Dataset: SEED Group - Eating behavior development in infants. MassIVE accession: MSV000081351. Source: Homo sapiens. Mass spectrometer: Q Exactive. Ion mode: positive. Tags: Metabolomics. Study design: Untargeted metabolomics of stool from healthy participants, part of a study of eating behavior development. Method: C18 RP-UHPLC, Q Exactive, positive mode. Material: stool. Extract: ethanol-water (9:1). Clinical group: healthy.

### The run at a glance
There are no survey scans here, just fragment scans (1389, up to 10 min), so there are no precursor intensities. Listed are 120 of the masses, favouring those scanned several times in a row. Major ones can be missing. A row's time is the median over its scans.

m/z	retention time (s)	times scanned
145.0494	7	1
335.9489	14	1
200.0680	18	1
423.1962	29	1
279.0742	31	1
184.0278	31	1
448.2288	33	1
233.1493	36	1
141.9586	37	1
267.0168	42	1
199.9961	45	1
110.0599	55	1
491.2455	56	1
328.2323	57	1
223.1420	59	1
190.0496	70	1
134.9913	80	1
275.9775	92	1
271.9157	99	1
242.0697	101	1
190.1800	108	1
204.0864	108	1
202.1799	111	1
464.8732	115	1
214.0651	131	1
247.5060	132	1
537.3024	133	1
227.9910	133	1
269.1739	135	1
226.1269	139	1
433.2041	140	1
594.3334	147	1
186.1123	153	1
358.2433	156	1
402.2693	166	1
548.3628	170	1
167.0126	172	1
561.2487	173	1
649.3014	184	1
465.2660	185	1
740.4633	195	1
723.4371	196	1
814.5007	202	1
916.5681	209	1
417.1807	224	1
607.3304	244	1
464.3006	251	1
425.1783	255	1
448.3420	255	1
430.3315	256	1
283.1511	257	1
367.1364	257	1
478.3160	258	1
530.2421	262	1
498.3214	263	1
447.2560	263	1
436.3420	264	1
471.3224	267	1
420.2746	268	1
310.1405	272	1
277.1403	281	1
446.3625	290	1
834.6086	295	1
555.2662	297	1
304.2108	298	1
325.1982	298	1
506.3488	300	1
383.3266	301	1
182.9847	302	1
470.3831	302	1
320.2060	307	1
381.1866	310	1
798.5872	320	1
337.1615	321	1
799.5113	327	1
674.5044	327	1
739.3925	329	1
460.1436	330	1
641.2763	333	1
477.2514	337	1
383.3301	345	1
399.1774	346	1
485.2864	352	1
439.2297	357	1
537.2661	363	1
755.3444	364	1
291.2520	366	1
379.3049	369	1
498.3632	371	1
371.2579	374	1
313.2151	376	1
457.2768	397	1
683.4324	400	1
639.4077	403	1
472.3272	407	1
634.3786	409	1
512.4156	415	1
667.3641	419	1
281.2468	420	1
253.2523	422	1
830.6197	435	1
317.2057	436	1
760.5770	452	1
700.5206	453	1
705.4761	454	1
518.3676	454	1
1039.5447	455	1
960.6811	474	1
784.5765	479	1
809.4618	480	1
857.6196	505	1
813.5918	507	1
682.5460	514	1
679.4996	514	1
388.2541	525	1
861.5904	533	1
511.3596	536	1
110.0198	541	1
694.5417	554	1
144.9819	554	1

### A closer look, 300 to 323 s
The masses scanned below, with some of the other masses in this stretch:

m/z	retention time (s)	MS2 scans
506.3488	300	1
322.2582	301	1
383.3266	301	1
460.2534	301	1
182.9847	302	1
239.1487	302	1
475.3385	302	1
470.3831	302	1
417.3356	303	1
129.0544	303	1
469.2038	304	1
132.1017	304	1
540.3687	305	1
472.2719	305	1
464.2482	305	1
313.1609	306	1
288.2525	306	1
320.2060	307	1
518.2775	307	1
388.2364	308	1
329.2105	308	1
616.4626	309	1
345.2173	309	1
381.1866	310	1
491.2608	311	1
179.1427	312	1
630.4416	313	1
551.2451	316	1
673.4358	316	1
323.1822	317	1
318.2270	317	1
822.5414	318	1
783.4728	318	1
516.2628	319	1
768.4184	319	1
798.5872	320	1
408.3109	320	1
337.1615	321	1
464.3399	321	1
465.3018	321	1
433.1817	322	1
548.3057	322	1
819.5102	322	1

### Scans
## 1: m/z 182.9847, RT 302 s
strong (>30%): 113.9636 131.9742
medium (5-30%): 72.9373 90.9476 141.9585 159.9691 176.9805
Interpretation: Likely inorganic or metal-containing ion.

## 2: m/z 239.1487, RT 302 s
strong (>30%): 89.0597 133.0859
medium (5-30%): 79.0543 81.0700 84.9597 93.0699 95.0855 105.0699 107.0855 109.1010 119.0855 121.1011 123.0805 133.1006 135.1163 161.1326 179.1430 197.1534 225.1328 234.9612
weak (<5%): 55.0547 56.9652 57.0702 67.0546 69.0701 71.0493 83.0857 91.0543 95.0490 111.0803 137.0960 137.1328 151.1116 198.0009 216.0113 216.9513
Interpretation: [M+H]+ of C10H22O6, probably pentaethylene glycol, OCCOCCOCCOCCOCCO.
Annotated peaks:
225.1328 C9H21O6+ (loss of CH2)
137.0960 C9H13O+
123.0805 C8H11O+
121.1011 C9H13+
119.0855 C9H11+
109.1010 C8H13+
107.0855 C8H11+
105.0699 C8H9+
95.0855 C7H11+
93.0699 C7H9+
89.0597 C4H9O2+
81.0700 C6H9+
79.0543 C6H7+
69.0701 C5H9+
67.0546 C5H7+
Candidates for C10H22O6 [M+H]+, with the chance of each:
pentaethylene glycol, OCCOCCOCCOCCOCCO (76%)
none of these (24%)

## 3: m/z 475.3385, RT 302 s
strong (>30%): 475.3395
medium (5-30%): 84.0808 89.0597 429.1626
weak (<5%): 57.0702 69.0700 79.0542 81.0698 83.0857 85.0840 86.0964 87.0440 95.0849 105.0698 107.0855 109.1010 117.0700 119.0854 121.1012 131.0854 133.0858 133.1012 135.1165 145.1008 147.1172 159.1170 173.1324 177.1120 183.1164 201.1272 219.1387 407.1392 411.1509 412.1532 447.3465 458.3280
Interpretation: Fragments with one fitting formula: 173.1324 C13H17+, 159.1170 C12H15+, 119.0854 C9H11+, 95.0849 C7H11+, 89.0597 C4H9O2+, 86.0964 C5H12N+, 84.0808 C5H10N+, 81.0698 C6H9+. Often a marker: 89.0597 (polyethylene glycol unit), 86.0964 (leucine or isoleucine immonium), 84.0808 (lysine or pipecolate immonium); isomers are possible. No formula scored well. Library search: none.

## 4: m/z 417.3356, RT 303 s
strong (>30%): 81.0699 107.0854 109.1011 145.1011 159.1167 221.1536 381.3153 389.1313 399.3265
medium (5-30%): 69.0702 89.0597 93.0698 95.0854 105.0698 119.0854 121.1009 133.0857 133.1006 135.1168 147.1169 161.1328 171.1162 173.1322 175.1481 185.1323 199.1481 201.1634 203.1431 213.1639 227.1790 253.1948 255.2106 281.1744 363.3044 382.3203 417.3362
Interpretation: Ion C27H45O3+, likely [M+H-2H2O]+ of C27H48O5; structure open.
Annotated peaks:
417.3362 precursor
399.3265 C27H43O2+ (loss of H2O)
381.3153 C27H41O+ (loss of 2 H2O)
363.3044 C27H39+ (loss of 3 H2O)
255.2106 C19H27+
227.1790 C17H23+
221.1536 C14H21O2+
213.1639 C16H21+
203.1431 C14H19O+
201.1634 C15H21+
199.1481 C15H19+
185.1323 C14H17+
175.1481 C13H19+
173.1322 C13H17+
171.1162 C13H15+
161.1328 C12H17+
159.1167 C12H15+
147.1169 C11H15+
145.1011 C11H13+
135.1168 C10H15+
121.1009 C9H13+
119.0854 C9H11+
109.1011 C8H13+
107.0854 C8H11+
105.0698 C8H9+
95.0854 C7H11+
93.0698 C7H9+
81.0699 C6H9+
69.0702 C5H9+
Candidates for C27H48O5 [M+H-2H2O]+, with the chance of each:
CC(CO)CC(O)CC(C)C1CCC2C3C(O)CC4CC(O)CCC4(C)C3CC(O)C12C (6%)
Latimerol, CC(CCCC(CO)CO)C1CCC2C3C(O)CC4CC(O)CCC4(C)C3CC(O)C12C (5%)
5beta-Bufol, CC(CCCC(C)(O)CO)C1CCC2C3C(O)CC4CC(O)CCC4(C)C3CC(O)C12C (4%)
none of these (85%)

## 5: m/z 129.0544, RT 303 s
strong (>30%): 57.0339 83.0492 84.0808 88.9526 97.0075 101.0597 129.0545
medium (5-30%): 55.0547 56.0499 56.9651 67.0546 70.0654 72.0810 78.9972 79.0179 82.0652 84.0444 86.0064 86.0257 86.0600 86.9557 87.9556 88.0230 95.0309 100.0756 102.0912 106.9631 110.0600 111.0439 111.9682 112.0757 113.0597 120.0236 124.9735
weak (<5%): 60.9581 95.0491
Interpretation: Mass differences fit H2O to 111.0439, CO to 101.0597, CH2O2 to 83.0492, C2H2O3 to 55.0547. Fragments with one fitting formula: 113.0597 C6H9O2+, 111.0439 C6H7O2+, 101.0597 C5H9O2+, 84.0444 C4H6NO+, 83.0492 C5H7O+, 67.0546 C5H7+, 57.0339 C3H5O+, 56.0499 C3H6N+, 55.0547 C4H7+. No formula scored well. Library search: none.

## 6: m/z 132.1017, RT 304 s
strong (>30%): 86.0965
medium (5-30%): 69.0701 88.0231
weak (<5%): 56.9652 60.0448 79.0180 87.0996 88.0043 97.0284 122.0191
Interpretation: Tentatively Leucine, CC(C)CC(N)C(=O)O or a related isomer (C6H13NO2, [M+H]+). Class: Carboxylic acids and derivatives.
Annotated peaks:
86.0965 C5H12N+ (loss of CH2O2)
69.0701 C5H9+ (loss of CH5NO2)

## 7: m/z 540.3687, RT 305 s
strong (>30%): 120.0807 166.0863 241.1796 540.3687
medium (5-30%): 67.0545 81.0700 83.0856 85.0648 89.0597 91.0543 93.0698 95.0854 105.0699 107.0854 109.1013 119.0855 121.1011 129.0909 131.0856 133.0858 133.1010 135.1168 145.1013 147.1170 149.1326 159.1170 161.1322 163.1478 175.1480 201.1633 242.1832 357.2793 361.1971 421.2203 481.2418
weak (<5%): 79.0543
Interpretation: Formula only (level 4): C33H49NO5, [M+H]+.
Annotated peaks:
540.3687 precursor
357.2793 C24H37O2+
241.1796 C14H25O3+
201.1633 C15H21+
175.1480 C13H19+
166.0863 C9H12NO2+
163.1478 C12H19+
161.1322 C12H17+
159.1170 C12H15+
149.1326 C11H17+
147.1170 C11H15+
145.1013 C11H13+
135.1168 C10H15+
131.0856 C10H11+
129.0909 C7H13O2+
121.1011 C9H13+
120.0807 C8H10N+
119.0855 C9H11+
109.1013 C8H13+
107.0854 C8H11+
105.0699 C8H9+
95.0854 C7H11+
93.0698 C7H9+
91.0543 C7H7+
85.0648 C5H9O+
83.0856 C6H11+
81.0700 C6H9+
79.0543 C6H7+
67.0545 C5H7+

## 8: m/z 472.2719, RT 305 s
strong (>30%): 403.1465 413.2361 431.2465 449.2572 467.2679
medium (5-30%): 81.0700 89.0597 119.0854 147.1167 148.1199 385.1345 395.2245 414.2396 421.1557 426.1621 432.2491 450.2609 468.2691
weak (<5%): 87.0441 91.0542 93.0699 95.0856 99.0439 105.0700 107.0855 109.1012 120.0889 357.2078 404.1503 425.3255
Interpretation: Fragments with one fitting formula: 147.1167 C11H15+, 119.0854 C9H11+, 89.0597 C4H9O2+, 81.0700 C6H9+. No formula scored well. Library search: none.

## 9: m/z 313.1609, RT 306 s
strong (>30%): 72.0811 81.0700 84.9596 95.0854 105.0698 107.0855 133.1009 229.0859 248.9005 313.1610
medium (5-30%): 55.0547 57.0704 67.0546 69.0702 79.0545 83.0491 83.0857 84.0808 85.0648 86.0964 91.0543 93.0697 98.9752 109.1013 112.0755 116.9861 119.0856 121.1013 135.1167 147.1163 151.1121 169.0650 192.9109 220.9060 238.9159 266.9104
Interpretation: Fragments with one fitting formula: 151.1121 C10H15O+, 147.1163 C11H15+, 135.1167 C10H15+, 121.1013 C9H13+, 119.0856 C9H11+, 112.0755 C6H10NO+, 109.1013 C8H13+, 107.0855 C8H11+, 105.0698 C8H9+, 95.0854 C7H11+, 93.0697 C7H9+, 91.0543 C7H7+, 86.0964 C5H12N+, 85.0648 C5H9O+, 84.0808 C5H10N+, 83.0857 C6H11+, 83.0491 C5H7O+, 81.0700 C6H9+, 79.0545 C6H7+, 72.0811 C4H10N+, 69.0702 C5H9+, 67.0546 C5H7+, 57.0704 C4H9+, 55.0547 C4H7+. Often a marker: 91.0543 (benzyl or tropylium), 86.0964 (leucine or isoleucine immonium); isomers are possible. No formula scored well. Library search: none.

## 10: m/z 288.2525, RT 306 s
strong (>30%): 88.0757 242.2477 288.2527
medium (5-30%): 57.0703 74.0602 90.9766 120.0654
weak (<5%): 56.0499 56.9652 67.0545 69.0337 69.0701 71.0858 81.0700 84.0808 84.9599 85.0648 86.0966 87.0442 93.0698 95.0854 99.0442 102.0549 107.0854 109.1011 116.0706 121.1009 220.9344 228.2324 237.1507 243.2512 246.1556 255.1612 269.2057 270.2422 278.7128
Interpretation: Ion C16H34NO3+, likely [M+H]+ of C16H33NO3; structure open. Class: Carboxylic acids and derivatives.
Annotated peaks:
288.2527 precursor
270.2422 C16H32NO2+ (loss of H2O)
242.2477 C15H32NO+ (loss of CH2O2)
120.0654 C4H10NO3+
109.1011 C8H13+
107.0854 C8H11+
102.0549 C4H8NO2+
99.0442 C5H7O2+
95.0854 C7H11+
93.0698 C7H9+
88.0757 C4H10NO+
87.0442 C4H7O2+
86.0966 C5H12N+
85.0648 C5H9O+
84.0808 C5H10N+
81.0700 C6H9+
74.0602 C3H8NO+
71.0858 C5H11+
69.0701 C5H9+
69.0337 C4H5O+
67.0545 C5H7+
57.0703 C4H9+
56.0499 C3H6N+
Candidates for C16H33NO3 [M+H]+, with the chance of each:
2-[dodecyl(2-hydroxyethyl)amino]acetic acid, CCCCCCCCCCCCN(CCO)CC(=O)O (25%)
none of these (75%)

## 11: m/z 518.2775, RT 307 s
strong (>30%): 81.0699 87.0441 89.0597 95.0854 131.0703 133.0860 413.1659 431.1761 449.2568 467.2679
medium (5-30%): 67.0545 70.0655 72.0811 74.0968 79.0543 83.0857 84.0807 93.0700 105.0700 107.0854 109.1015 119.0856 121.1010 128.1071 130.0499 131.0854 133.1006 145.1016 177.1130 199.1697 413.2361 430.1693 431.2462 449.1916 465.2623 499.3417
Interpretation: Fragments with one fitting formula: 145.1016 C11H13+, 131.0854 C10H11+, 131.0703 C6H11O3+, 130.0499 C5H8NO3+, 128.1071 C7H14NO+, 121.1010 C9H13+, 119.0856 C9H11+, 109.1015 C8H13+, 107.0854 C8H11+, 105.0700 C8H9+, 95.0854 C7H11+, 93.0700 C7H9+, 89.0597 C4H9O2+, 87.0441 C4H7O2+, 84.0807 C5H10N+, 83.0857 C6H11+, 81.0699 C6H9+, 79.0543 C6H7+, 74.0968 C4H12N+, 72.0811 C4H10N+, 70.0655 C4H8N+, 67.0545 C5H7+. Often a marker: 89.0597 (polyethylene glycol unit), 70.0655 (proline immonium); isomers are possible. No formula scored well. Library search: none.

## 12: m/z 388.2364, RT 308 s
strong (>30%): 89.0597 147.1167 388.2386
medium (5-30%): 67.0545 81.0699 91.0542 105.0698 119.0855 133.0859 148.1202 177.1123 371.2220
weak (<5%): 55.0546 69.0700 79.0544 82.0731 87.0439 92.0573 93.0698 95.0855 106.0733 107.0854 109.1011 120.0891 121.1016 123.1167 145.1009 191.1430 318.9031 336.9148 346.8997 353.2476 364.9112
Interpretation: Fragments with one fitting formula: 147.1167 C11H15+, 145.1009 C11H13+, 123.1167 C9H15+, 119.0855 C9H11+, 107.0854 C8H11+, 105.0698 C8H9+, 95.0855 C7H11+, 93.0698 C7H9+, 91.0542 C7H7+, 89.0597 C4H9O2+, 87.0439 C4H7O2+, 81.0699 C6H9+, 79.0544 C6H7+, 69.0700 C5H9+, 67.0545 C5H7+. Often a marker: 91.0542 (benzyl or tropylium), 89.0597 (polyethylene glycol unit); isomers are possible. No formula scored well. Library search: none.

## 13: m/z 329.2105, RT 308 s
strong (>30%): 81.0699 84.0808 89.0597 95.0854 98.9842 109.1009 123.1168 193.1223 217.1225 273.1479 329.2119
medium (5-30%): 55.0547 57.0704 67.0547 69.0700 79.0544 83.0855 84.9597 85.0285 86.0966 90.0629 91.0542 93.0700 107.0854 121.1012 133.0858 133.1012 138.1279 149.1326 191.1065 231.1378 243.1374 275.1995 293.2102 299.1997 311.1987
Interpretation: Mass differences fit CH2O to 299.1997, C4H8 to 273.1479. Fragments with one fitting formula: 149.1326 C11H17+, 138.1279 C9H16N+, 123.1168 C9H15+, 121.1012 C9H13+, 109.1009 C8H13+, 107.0854 C8H11+, 95.0854 C7H11+, 93.0700 C7H9+, 91.0542 C7H7+, 89.0597 C4H9O2+, 86.0966 C5H12N+, 85.0285 C4H5O2+, 84.0808 C5H10N+, 83.0855 C6H11+, 81.0699 C6H9+, 79.0544 C6H7+, 69.0700 C5H9+, 67.0547 C5H7+, 57.0704 C4H9+, 55.0547 C4H7+. Often a marker: 89.0597 (polyethylene glycol unit), 86.0966 (leucine or isoleucine immonium), 84.0808 (lysine or pipecolate immonium); isomers are possible. No formula scored well. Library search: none.

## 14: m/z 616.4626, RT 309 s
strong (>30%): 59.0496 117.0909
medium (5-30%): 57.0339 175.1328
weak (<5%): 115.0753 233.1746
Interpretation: [M+NH4]+ of C30H62O11, probably PPG (10), CC(O)COC(C)COC(C)COC(C)COC(C)COC(C)COC(C)COC(C)COC(C)COC(C)CO.
Annotated peaks:
233.1746 C12H25O4+
175.1328 C9H19O3+
117.0909 C6H13O2+
115.0753 C6H11O2+
59.0496 C3H7O+
57.0339 C3H5O+
Candidates for C30H62O11 [M+NH4]+, with the chance of each:
PPG (10), CC(O)COC(C)COC(C)COC(C)COC(C)COC(C)COC(C)COC(C)COC(C)COC(C)CO (81%)
CC(O)COC(C)COC(C)COC(C)COC(C)COCC(C)OCC(C)OCC(C)OCC(C)OCC(C)O (6%)
none of these (13%)

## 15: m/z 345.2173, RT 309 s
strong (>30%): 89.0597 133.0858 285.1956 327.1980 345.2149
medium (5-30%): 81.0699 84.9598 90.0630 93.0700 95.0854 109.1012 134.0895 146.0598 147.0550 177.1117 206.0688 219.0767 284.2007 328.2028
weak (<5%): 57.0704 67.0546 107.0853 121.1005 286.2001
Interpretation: Mass differences fit C2H4O2 to 285.1956. Fragments with one fitting formula: 109.1012 C8H13+, 95.0854 C7H11+, 93.0700 C7H9+, 89.0597 C4H9O2+, 81.0699 C6H9+. Often a marker: 89.0597 (polyethylene glycol unit); isomers are possible. No formula scored well. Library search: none.

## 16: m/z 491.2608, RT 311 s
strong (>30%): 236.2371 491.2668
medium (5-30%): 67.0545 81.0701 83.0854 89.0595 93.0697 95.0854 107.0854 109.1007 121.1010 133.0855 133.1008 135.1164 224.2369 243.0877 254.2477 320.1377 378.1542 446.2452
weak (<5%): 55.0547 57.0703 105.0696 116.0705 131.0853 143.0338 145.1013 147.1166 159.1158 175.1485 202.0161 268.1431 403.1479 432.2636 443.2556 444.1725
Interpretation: Fragments with one fitting formula: 147.1166 C11H15+, 145.1013 C11H13+, 143.0338 C6H7O4+, 135.1164 C10H15+, 131.0853 C10H11+, 121.1010 C9H13+, 116.0705 C5H10NO2+, 109.1007 C8H13+, 107.0854 C8H11+, 105.0696 C8H9+, 95.0854 C7H11+, 93.0697 C7H9+, 89.0595 C4H9O2+, 83.0854 C6H11+, 81.0701 C6H9+, 67.0545 C5H7+, 57.0703 C4H9+, 55.0547 C4H7+. Often a marker: 89.0595 (polyethylene glycol unit); isomers are possible. No formula scored well. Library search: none.

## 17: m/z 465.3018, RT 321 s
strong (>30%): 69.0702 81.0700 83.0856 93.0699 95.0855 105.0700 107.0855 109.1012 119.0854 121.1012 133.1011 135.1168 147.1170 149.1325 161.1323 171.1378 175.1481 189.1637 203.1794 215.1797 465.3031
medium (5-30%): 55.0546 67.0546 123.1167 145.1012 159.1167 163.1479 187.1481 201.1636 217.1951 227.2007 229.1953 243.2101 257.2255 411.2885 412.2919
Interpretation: Ion C27H45O4S+, likely [M+H-2H2O]+ of C27H48O6S; structure open. Class: Steroids and steroid derivatives.
Annotated peaks:
465.3031 precursor
411.2885 C27H39O3+
257.2255 C19H29+
243.2101 C18H27+
229.1953 C17H25+
227.2007 C14H27O2+
217.1951 C16H25+
215.1797 C16H23+
203.1794 C15H23+
201.1636 C15H21+
189.1637 C14H21+
187.1481 C14H19+
175.1481 C13H19+
171.1378 C10H19O2+
163.1479 C12H19+
161.1323 C12H17+
159.1167 C12H15+
149.1325 C11H17+
147.1170 C11H15+
145.1012 C11H13+
135.1168 C10H15+
123.1167 C9H15+
121.1012 C9H13+
119.0854 C9H11+
109.1012 C8H13+
107.0855 C8H11+
105.0700 C8H9+
95.0855 C7H11+
93.0699 C7H9+
83.0856 C6H11+
81.0700 C6H9+
69.0702 C5H9+
67.0546 C5H7+
55.0546 C4H7+
Candidates, with the chance of each:
CC(CCCC(C)C1CCC2C3C(O)CC4CC(O)CCC4(C)C3CCC12C)COS(=O)(=O)O as [M+H-2H2O]+ (in silico) (10%)
CC(C)=CCCC(C)C1CCC2C3CC=C4CC(OS(=O)(=O)O)CCC4(C)C3CCC12C as [M+H]+ (7%)
CC(C)C(CCC(C)C1CCC2C3C(O)CC4CC(O)CCC4(C)C3CCC12C)OS(=O)(=O)O as [M+H-2H2O]+ (5%)
none of these (78%)

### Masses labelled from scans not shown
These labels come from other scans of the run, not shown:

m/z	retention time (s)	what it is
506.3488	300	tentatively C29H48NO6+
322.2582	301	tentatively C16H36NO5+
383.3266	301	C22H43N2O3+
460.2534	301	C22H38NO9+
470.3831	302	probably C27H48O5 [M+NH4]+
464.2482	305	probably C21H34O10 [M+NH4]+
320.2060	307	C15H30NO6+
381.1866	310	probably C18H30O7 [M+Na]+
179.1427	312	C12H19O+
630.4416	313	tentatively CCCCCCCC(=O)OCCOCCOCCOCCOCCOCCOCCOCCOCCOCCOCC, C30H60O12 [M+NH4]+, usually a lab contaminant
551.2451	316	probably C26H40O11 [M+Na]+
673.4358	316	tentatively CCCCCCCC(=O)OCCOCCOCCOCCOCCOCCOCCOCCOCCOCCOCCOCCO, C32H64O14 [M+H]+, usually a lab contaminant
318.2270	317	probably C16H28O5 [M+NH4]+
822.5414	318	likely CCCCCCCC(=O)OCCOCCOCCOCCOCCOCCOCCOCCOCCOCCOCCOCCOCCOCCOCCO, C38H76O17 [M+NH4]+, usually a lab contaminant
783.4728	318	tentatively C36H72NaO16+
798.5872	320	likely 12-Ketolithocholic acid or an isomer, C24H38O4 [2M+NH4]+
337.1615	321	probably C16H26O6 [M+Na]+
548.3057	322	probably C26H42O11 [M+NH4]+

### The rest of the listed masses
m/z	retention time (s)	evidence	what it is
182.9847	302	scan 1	probably an inorganic or metal-containing ion
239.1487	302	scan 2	likely pentaethylene glycol, C10H22O6 [M+H]+, usually a lab contaminant
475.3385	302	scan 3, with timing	probably [M+Na]+ of the molecule that gives 470.3831 (C27H48O5)
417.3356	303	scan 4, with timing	probably [M+H-2H2O]+ of the molecule that gives 470.3831 (C27H48O5)
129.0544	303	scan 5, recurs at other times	unknown (perhaps background, or a peak's tail)
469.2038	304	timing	probably [M+Na]+ of the molecule that gives 464.2482 (C21H34O10)
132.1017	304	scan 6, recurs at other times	tentatively Leucine or an isomer, C6H13NO2 [M+H]+ (perhaps background, or a peak's tail)
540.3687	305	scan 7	probably C33H49NO5 [M+H]+
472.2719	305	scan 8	unknown
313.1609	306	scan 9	unknown
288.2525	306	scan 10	probably C16H33NO3 [M+H]+
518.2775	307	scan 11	unknown
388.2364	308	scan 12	unknown
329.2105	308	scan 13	unknown
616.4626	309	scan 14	likely PPG (10), C30H62O11 [M+NH4]+, usually a lab contaminant
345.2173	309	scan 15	unknown
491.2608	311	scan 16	unknown
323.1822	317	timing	probably [M+Na]+ of the molecule that gives 318.2270 (C16H28O5)
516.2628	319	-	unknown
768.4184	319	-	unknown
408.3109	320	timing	probably [M+NH4]+ of the molecule that gives 798.5872 (likely 12-Ketolithocholic acid or an isomer)
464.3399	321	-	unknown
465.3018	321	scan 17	probably C27H48O6S [M+H-2H2O]+
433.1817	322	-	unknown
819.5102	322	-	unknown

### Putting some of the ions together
- At 302 s, 3 masses probably come from one molecule, C27H48O5: 470.3831 [M+NH4]+, 475.3385 [M+Na]+ and 417.3356 [M+H-2H2O]+.
- At 305 s, 2 masses probably come from one molecule, C21H34O10: 464.2482 [M+NH4]+ and 469.2038 [M+Na]+.
- At 317 s, 2 masses probably come from one molecule, C16H28O5: 318.2270 [M+NH4]+ and 323.1822 [M+Na]+.
- At 320 s, 2 masses probably come from one molecule, likely 12-Ketolithocholic acid or an isomer (C24H38O4): 798.5872 [2M+NH4]+ and 408.3109 [M+NH4]+.